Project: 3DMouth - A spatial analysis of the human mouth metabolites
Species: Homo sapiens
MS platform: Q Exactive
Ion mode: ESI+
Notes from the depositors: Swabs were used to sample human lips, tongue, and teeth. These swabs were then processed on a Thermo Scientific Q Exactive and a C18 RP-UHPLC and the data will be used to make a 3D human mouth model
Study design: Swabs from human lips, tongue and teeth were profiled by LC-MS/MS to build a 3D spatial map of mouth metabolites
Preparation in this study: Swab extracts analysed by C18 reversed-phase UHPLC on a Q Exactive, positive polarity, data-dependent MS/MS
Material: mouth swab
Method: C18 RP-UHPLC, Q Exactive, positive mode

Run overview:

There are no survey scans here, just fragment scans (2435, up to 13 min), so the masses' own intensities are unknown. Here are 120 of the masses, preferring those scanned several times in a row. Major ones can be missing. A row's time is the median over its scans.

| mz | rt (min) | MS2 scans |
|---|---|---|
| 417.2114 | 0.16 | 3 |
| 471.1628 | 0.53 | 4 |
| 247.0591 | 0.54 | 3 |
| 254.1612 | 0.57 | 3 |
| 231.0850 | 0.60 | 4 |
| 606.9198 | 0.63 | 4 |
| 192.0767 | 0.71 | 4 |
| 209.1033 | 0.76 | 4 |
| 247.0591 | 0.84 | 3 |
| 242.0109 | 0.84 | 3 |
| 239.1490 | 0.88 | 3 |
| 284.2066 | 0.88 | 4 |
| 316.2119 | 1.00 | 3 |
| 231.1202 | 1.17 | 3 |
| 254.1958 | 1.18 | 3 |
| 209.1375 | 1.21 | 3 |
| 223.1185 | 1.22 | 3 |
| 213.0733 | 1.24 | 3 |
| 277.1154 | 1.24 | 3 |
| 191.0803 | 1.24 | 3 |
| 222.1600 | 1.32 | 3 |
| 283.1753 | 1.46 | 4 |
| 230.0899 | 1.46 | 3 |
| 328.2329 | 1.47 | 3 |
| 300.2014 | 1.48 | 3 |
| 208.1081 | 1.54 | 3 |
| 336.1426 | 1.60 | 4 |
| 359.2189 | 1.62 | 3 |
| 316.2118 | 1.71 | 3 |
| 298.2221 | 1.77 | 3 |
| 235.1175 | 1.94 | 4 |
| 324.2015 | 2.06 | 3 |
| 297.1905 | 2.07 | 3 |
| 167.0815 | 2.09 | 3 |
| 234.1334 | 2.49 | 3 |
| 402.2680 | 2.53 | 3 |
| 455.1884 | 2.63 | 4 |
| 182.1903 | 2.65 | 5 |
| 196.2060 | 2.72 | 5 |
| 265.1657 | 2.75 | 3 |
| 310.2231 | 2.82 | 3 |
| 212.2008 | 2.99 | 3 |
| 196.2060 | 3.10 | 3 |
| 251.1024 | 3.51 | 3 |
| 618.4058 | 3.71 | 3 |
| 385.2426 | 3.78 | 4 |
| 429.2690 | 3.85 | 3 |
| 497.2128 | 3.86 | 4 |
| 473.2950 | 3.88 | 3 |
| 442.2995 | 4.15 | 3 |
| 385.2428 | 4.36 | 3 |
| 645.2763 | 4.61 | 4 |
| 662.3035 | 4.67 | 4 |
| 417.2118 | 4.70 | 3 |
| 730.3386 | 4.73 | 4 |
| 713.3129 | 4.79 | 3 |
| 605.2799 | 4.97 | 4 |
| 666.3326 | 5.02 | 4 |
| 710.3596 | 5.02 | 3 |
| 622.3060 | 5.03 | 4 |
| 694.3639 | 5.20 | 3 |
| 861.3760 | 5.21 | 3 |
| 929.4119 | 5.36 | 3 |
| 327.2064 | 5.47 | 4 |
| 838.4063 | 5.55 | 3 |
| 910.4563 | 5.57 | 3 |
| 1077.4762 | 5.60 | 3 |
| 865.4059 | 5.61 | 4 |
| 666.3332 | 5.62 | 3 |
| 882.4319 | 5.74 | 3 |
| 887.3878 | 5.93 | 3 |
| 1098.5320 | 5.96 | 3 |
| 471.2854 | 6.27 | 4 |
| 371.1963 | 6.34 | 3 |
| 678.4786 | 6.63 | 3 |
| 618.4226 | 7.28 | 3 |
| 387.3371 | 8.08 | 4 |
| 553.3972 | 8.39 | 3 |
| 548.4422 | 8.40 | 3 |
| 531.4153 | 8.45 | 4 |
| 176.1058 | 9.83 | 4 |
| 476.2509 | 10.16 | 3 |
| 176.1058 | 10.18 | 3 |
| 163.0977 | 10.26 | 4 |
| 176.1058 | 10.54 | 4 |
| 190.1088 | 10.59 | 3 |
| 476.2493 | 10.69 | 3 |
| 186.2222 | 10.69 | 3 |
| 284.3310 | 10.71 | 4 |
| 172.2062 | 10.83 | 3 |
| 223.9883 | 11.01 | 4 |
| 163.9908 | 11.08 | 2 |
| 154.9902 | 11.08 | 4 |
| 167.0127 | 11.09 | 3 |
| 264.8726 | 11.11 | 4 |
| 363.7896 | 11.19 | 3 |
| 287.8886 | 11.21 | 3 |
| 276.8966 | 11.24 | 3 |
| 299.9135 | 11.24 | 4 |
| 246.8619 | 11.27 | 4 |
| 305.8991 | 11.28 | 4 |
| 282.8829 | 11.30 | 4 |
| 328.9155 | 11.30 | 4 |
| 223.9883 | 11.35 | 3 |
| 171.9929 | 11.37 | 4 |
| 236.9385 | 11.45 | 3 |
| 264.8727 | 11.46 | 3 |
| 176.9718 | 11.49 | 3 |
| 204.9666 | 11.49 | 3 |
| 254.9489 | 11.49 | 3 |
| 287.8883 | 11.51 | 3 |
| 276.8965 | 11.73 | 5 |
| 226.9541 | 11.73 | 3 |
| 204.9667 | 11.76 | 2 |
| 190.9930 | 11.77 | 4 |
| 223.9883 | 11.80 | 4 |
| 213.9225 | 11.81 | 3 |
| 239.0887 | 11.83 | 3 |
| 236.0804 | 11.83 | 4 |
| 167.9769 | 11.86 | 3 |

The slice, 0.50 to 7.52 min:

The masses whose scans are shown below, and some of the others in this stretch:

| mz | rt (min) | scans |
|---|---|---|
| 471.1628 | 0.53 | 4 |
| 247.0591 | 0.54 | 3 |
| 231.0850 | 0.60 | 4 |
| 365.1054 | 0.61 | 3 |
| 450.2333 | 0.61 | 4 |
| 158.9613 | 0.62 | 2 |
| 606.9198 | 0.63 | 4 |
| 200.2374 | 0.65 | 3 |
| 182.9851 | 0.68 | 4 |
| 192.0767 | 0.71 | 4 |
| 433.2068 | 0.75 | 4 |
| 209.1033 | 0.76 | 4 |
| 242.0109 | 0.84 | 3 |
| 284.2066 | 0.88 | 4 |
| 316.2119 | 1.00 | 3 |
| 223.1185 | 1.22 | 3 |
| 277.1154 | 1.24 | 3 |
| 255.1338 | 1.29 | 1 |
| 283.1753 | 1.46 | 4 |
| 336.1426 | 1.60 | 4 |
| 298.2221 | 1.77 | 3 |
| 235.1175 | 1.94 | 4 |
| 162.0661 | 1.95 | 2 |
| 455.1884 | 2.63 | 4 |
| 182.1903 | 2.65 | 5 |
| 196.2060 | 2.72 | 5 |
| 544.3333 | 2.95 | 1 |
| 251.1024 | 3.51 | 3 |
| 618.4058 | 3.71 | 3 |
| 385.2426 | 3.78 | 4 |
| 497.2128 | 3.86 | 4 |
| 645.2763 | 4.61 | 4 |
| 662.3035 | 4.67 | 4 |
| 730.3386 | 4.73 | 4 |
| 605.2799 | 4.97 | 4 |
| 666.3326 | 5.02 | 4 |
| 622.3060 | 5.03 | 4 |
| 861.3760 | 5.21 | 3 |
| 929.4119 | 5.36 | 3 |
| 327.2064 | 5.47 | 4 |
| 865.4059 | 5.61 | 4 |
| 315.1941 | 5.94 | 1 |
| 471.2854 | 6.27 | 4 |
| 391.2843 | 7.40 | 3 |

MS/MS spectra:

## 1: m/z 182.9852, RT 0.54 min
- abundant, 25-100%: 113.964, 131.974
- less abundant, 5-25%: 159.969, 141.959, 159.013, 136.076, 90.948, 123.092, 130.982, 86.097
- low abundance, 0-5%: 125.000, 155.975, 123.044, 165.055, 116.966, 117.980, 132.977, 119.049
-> Likely iron adduct ion: FeC5H7N2O2+.

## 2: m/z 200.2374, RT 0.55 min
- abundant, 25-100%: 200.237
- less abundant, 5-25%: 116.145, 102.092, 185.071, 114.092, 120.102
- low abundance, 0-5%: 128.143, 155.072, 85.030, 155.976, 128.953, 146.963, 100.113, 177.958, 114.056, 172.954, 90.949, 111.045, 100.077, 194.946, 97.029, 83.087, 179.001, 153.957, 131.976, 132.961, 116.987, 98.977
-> Best ion formula, uncertain: C13H30N+.

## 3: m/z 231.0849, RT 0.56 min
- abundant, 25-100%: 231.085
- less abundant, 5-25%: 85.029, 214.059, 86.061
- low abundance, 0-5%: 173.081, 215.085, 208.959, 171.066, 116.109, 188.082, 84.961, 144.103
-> Likely formula C9H12N4O2 ([M+Na]+, ion C9H12N4NaO2+). A better scan would help confirm this.
Fragment ions: m/z 231.085 C9H12N4NaO2+ precursor | m/z 214.059 C9H9N3NaO2+ (loss of NH3) | m/z 86.061 C4H8NO+ | m/z 85.029 C4H5O2+

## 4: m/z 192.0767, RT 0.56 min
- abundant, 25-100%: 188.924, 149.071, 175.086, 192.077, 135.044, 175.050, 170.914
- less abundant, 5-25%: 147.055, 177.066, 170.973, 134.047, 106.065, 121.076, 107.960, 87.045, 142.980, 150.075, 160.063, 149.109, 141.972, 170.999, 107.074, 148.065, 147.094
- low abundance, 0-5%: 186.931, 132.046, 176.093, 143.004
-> Likely formula C9H9N3O2 ([M+H]+, ion C9H10N3O2+).

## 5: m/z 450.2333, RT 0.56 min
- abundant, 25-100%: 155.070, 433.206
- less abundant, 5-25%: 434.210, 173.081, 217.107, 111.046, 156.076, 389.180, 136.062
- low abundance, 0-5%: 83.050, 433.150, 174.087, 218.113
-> Likely 1,4,7,14,17,20-hexaoxacyclohexacosane-8,13,21,26-tetrone, O=C1CCCCC(=O)OCCOCCOC(=O)CCCCC(=O)OCCOCCO1 (C20H32O10, [M+NH4]+). Class: Carboxylic acids and derivatives.
Fragment ions: m/z 433.206 C20H33O10+ (loss of NH3) | m/z 389.180 C18H29O9+ (loss of C2H7NO) | m/z 217.107 C10H17O5+ | m/z 111.046 C6H7O2+ | m/z 83.050 C5H7O+
Ranked candidates for C20H32O10 [M+NH4]+: 1,4,7,14,17,20-hexaoxacyclohexacosane-8,13,21,26-tetrone, O=C1CCCCC(=O)OCCOCCOC(=O)CCCCC(=O)OCCOCCO1, p=0.74 | other, p=0.26

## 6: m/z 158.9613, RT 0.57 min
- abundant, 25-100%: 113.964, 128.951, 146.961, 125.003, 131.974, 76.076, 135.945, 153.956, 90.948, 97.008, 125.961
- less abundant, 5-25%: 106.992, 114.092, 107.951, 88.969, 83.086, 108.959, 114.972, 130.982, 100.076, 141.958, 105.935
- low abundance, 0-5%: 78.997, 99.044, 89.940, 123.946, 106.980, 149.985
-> Likely salt cluster ion.

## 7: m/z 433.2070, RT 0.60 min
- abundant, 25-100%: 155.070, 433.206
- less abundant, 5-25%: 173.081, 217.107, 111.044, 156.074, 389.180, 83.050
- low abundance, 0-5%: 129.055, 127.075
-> [M+H]+ of C20H32O10; best candidate, uncertain: 1,4,7,14,17,20-hexaoxacyclohexacosane-8,13,21,26-tetrone, O=C1CCCCC(=O)OCCOCCOC(=O)CCCCC(=O)OCCOCCO1. Class: Carboxylic acids and derivatives.
Fragment ions: m/z 433.206 C20H33O10+ precursor | m/z 389.180 C18H29O9+ (loss of C2H4O) | m/z 217.107 C10H17O5+ | m/z 129.055 C6H9O3+ | m/z 127.075 C7H11O2+ | m/z 111.044 C6H7O2+ | m/z 83.050 C5H7O+
Ranked candidates for C20H32O10 [M+H]+: 1,4,7,14,17,20-hexaoxacyclohexacosane-8,13,21,26-tetrone, O=C1CCCCC(=O)OCCOCCOC(=O)CCCCC(=O)OCCOCCO1, p=0.67 | other, p=0.33

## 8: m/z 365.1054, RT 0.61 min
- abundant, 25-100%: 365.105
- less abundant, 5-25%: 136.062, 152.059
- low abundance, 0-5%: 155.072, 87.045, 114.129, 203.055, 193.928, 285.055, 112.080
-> Best ion formula, uncertain: C12H22NaO11+. A better scan would help confirm this.

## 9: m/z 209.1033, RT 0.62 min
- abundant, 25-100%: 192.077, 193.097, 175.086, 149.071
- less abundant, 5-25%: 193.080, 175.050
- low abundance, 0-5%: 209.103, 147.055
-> Elutes with scan 4, and the two masses fit one molecule, C9H9N3O2, as [M+H]+ there and [M+NH4]+ here. So this ion is probably C9H13N4O2+.
Fragment ions: m/z 209.103 C9H13N4O2+ precursor | m/z 192.077 C9H10N3O2+ (loss of NH3) | m/z 149.071 C8H9N2O+ (loss of CH4N2O) | m/z 147.055 C8H7N2O+ (loss of CH6N2O)
Ranked candidates for C9H12N4O2 [M+H]+: [3-(carbamoylamino)-4-methylphenyl]urea, Cc1ccc(NC(N)=O)cc1NC(N)=O, p=0.41 | [3-(carbamoylamino)-2-methylphenyl]urea, Cc1c(NC(N)=O)cccc1NC(N)=O, p=0.03 | other, p=0.56

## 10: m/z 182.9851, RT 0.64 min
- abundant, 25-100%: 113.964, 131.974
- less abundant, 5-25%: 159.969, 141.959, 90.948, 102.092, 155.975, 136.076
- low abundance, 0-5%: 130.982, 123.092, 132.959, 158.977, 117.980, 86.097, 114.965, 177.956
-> Likely inorganic or metal-containing ion.

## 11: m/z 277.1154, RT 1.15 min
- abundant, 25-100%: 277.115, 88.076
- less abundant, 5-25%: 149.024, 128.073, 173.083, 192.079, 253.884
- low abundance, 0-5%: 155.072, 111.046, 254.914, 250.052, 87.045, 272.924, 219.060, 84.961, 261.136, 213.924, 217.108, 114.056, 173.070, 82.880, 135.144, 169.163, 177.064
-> Likely formula C12H18N2O4 ([M+Na]+, ion C12H18N2NaO4+). Class: Benzene and substituted derivatives. Another ion of the same compound would help confirm this.
Fragment ions: m/z 277.115 C12H18N2NaO4+ precursor | m/z 149.024 C8H5O3+ | m/z 128.073 C6H10NO2+ | m/z 114.056 C5H8NO2+ | m/z 111.046 C6H7O2+ | m/z 88.076 C4H10NO+ | m/z 87.045 C4H7O2+

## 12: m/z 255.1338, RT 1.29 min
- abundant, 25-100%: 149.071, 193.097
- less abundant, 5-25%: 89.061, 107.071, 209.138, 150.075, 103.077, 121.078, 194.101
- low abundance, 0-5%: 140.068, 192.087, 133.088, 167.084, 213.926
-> Comes out with scan 11, and the two masses fit one molecule, C12H18N2O4, as [M+Na]+ there and [M+H]+ here. Tentatively Cc1ccc(NC(=O)OCCOCCO)cc1N or a related isomer (C12H18N2O4, [M+H]+). Class: Benzene and substituted derivatives.
Fragment ions: m/z 193.097 C10H13N2O2+ (loss of C2H6O2) | m/z 149.071 C8H9N2O+ | m/z 121.078 C7H9N2+ | m/z 107.071 C4H11O3+ | m/z 103.077 C5H11O2+ | m/z 89.061 C4H9O2+
Ranked candidates for C12H18N2O4 [M+H]+: Cc1ccc(NC(=O)OCCOCCO)cc1N, p=0.39 | Cc1ccc(N)cc1NC(=O)OCCOCCO, p=0.21 | Cc1c(N)cccc1NC(=O)OCCOCCO, p=0.15 | other, p=0.25

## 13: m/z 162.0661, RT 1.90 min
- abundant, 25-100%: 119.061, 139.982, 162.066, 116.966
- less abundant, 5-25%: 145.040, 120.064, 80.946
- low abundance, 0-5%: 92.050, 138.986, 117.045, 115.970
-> Likely formula C8H7N3O ([M+H]+, ion C8H8N3O+).
Fragment ions: m/z 162.066 C8H8N3O+ precursor | m/z 145.040 C8H5N2O+ (loss of NH3) | m/z 119.061 C7H7N2+ (loss of HNCO) | m/z 92.050 C6H6N+ (loss of C2H2N2O)

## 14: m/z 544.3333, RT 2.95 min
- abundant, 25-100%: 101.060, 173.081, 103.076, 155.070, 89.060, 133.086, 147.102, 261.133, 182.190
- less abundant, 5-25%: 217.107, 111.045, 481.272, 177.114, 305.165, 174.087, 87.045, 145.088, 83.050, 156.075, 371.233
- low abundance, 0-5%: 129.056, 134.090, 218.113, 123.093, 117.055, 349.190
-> The ion is C24H50NO12+.
Fragment ions: m/z 261.133 C12H21O6+ | m/z 217.107 C10H17O5+ | m/z 182.190 C12H24N+ | m/z 177.114 C8H17O4+ | m/z 147.102 C7H15O3+ | m/z 145.088 C7H13O3+ | m/z 129.056 C6H9O3+ | m/z 111.045 C6H7O2+ | m/z 103.076 C5H11O2+ | m/z 101.060 C5H9O2+ | m/z 89.060 C4H9O2+ | m/z 87.045 C4H7O2+ | m/z 83.050 C5H7O+

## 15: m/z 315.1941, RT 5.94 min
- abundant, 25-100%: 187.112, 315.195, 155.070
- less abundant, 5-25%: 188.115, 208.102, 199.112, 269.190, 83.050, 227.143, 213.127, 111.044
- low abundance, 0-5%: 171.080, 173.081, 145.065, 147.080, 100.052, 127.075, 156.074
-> Likely formula C20H26O3 ([M+H]+, ion C20H27O3+). Class: Prenol lipids.
Fragment ions: m/z 315.195 C20H27O3+ precursor | m/z 269.190 C19H25O+ (loss of CH2O2) | m/z 227.143 C16H19O+ (loss of C4H8O2) | m/z 213.127 C15H17O+ | m/z 199.112 C14H15O+ | m/z 187.112 C13H15O+ | m/z 171.080 C12H11O+ | m/z 111.044 C6H7O2+ | m/z 83.050 C5H7O+
Ranked candidates for C20H26O3 [M+H]+: CC(C)c1ccc2c(c1)C(=O)CC1C(C)(C(=O)O)CCCC21C, p=0.07 | CC(C)c1ccc2c(c1)C(=O)CC1C(C)(OC=O)CCCC21C, p=0.03 | other, p=0.90

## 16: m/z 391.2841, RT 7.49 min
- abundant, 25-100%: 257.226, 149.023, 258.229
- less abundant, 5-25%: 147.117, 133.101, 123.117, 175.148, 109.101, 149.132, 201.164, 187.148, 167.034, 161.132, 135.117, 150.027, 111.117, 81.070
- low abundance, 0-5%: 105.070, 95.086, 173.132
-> Likely formula C24H38O4 ([M+H]+, ion C24H39O4+). Class: Prenol lipids.
Fragment ions: m/z 257.226 C19H29+ | m/z 201.164 C15H21+ | m/z 187.148 C14H19+ | m/z 175.148 C13H19+ | m/z 167.034 C8H7O4+ | m/z 161.132 C12H17+ | m/z 149.132 C11H17+ | m/z 149.023 C8H5O3+ | m/z 147.117 C11H15+ | m/z 135.117 C10H15+ | m/z 123.117 C9H15+ | m/z 111.117 C8H15+ | m/z 109.101 C8H13+ | m/z 105.070 C8H9+ | m/z 81.070 C6H9+
Ranked candidates for C24H38O4 [M+H]+: CC(C)C1=CC2=CCC3C(C)(C(=O)OCCOCCO)CCCC3(C)C2CC1, p=0.10 | other, p=0.90

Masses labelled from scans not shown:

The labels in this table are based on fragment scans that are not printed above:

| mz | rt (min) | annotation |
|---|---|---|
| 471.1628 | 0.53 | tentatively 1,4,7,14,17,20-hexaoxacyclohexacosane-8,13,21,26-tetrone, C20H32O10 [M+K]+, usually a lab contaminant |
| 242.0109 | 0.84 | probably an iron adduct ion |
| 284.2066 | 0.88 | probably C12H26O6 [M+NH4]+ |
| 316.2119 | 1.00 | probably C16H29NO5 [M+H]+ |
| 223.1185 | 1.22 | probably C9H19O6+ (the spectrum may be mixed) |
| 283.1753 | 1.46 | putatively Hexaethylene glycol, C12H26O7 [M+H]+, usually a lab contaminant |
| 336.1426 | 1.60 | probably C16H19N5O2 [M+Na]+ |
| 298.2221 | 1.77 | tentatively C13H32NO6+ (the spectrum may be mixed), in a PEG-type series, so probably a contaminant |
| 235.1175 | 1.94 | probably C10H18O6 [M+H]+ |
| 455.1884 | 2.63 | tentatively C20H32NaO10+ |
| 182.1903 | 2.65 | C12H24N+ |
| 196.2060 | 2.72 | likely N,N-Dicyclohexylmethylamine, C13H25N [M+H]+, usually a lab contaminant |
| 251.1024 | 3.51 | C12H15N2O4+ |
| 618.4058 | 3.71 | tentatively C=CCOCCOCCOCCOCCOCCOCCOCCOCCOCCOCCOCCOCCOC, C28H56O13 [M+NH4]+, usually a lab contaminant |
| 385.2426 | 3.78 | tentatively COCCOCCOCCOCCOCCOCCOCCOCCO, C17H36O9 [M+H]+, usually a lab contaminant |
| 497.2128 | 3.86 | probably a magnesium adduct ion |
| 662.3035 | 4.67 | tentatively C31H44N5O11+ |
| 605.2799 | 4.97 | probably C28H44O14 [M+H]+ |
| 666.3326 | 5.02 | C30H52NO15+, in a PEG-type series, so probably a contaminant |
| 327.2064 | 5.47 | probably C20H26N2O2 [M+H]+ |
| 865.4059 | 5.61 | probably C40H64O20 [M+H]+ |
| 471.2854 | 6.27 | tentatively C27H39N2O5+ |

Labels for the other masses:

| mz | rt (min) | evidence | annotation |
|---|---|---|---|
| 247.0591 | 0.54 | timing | probably [M+K]+ of the molecule that gives 231.0850 (C9H12N4O2) |
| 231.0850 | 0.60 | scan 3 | probably C9H12N4O2 [M+Na]+ |
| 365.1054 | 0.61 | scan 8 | tentatively C12H22NaO11+ |
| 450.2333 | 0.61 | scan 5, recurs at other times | likely 1,4,7,14,17,20-hexaoxacyclohexacosane-8,13,21,26-tetrone, C20H32O10 [M+NH4]+, usually a lab contaminant (perhaps background, or a peak's tail) |
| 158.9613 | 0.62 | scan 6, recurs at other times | probably a salt cluster ion (perhaps background, or a peak's tail) |
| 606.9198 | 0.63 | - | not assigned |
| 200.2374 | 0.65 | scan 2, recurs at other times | tentatively C13H30N+ (perhaps background, or a peak's tail) |
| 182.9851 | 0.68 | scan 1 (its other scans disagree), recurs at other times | probably an iron adduct ion (perhaps background, or a peak's tail) |
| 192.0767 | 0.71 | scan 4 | probably C9H9N3O2 [M+H]+ |
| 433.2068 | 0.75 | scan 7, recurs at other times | tentatively 1,4,7,14,17,20-hexaoxacyclohexacosane-8,13,21,26-tetrone, C20H32O10 [M+H]+, usually a lab contaminant (perhaps background, or a peak's tail) |
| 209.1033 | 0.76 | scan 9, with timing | probably [M+NH4]+ of the molecule that gives 192.0767 (C9H9N3O2) |
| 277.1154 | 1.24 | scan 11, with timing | probably [M+Na]+ of the molecule that gives 255.1338 (tentatively Cc1ccc(NC(=O)OCCOCCO)cc1N or an isomer) |
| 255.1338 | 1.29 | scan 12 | tentatively Cc1ccc(NC(=O)OCCOCCO)cc1N or an isomer, C12H18N2O4 [M+H]+ |
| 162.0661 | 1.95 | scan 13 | probably C8H7N3O [M+H]+ |
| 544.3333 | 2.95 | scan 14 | C24H50NO12+ |
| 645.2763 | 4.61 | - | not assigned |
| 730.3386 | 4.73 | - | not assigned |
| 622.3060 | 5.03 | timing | probably [M+NH4]+ of the molecule that gives 605.2799 (C28H44O14) |
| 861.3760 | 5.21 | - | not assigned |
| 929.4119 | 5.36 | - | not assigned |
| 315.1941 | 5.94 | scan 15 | probably C20H26O3 [M+H]+ |
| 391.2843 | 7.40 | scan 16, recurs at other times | probably C24H38O4 [M+H]+ (perhaps background, or a peak's tail) |

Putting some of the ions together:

- At 0.60 min, 2 masses probably come from one molecule, C9H12N4O2: 231.0850 [M+Na]+ and 247.0591 [M+K]+.
- At 0.71 min, 2 masses probably come from one molecule, C9H9N3O2: 192.0767 [M+H]+ and 209.1033 [M+NH4]+.
- At 1.29 min, 2 masses probably come from one molecule, tentatively Cc1ccc(NC(=O)OCCOCCO)cc1N or an isomer (C12H18N2O4): 255.1338 [M+H]+ and 277.1154 [M+Na]+.
- At 4.97 min, 2 masses probably come from one molecule, C28H44O14: 605.2799 [M+H]+ and 622.3060 [M+NH4]+.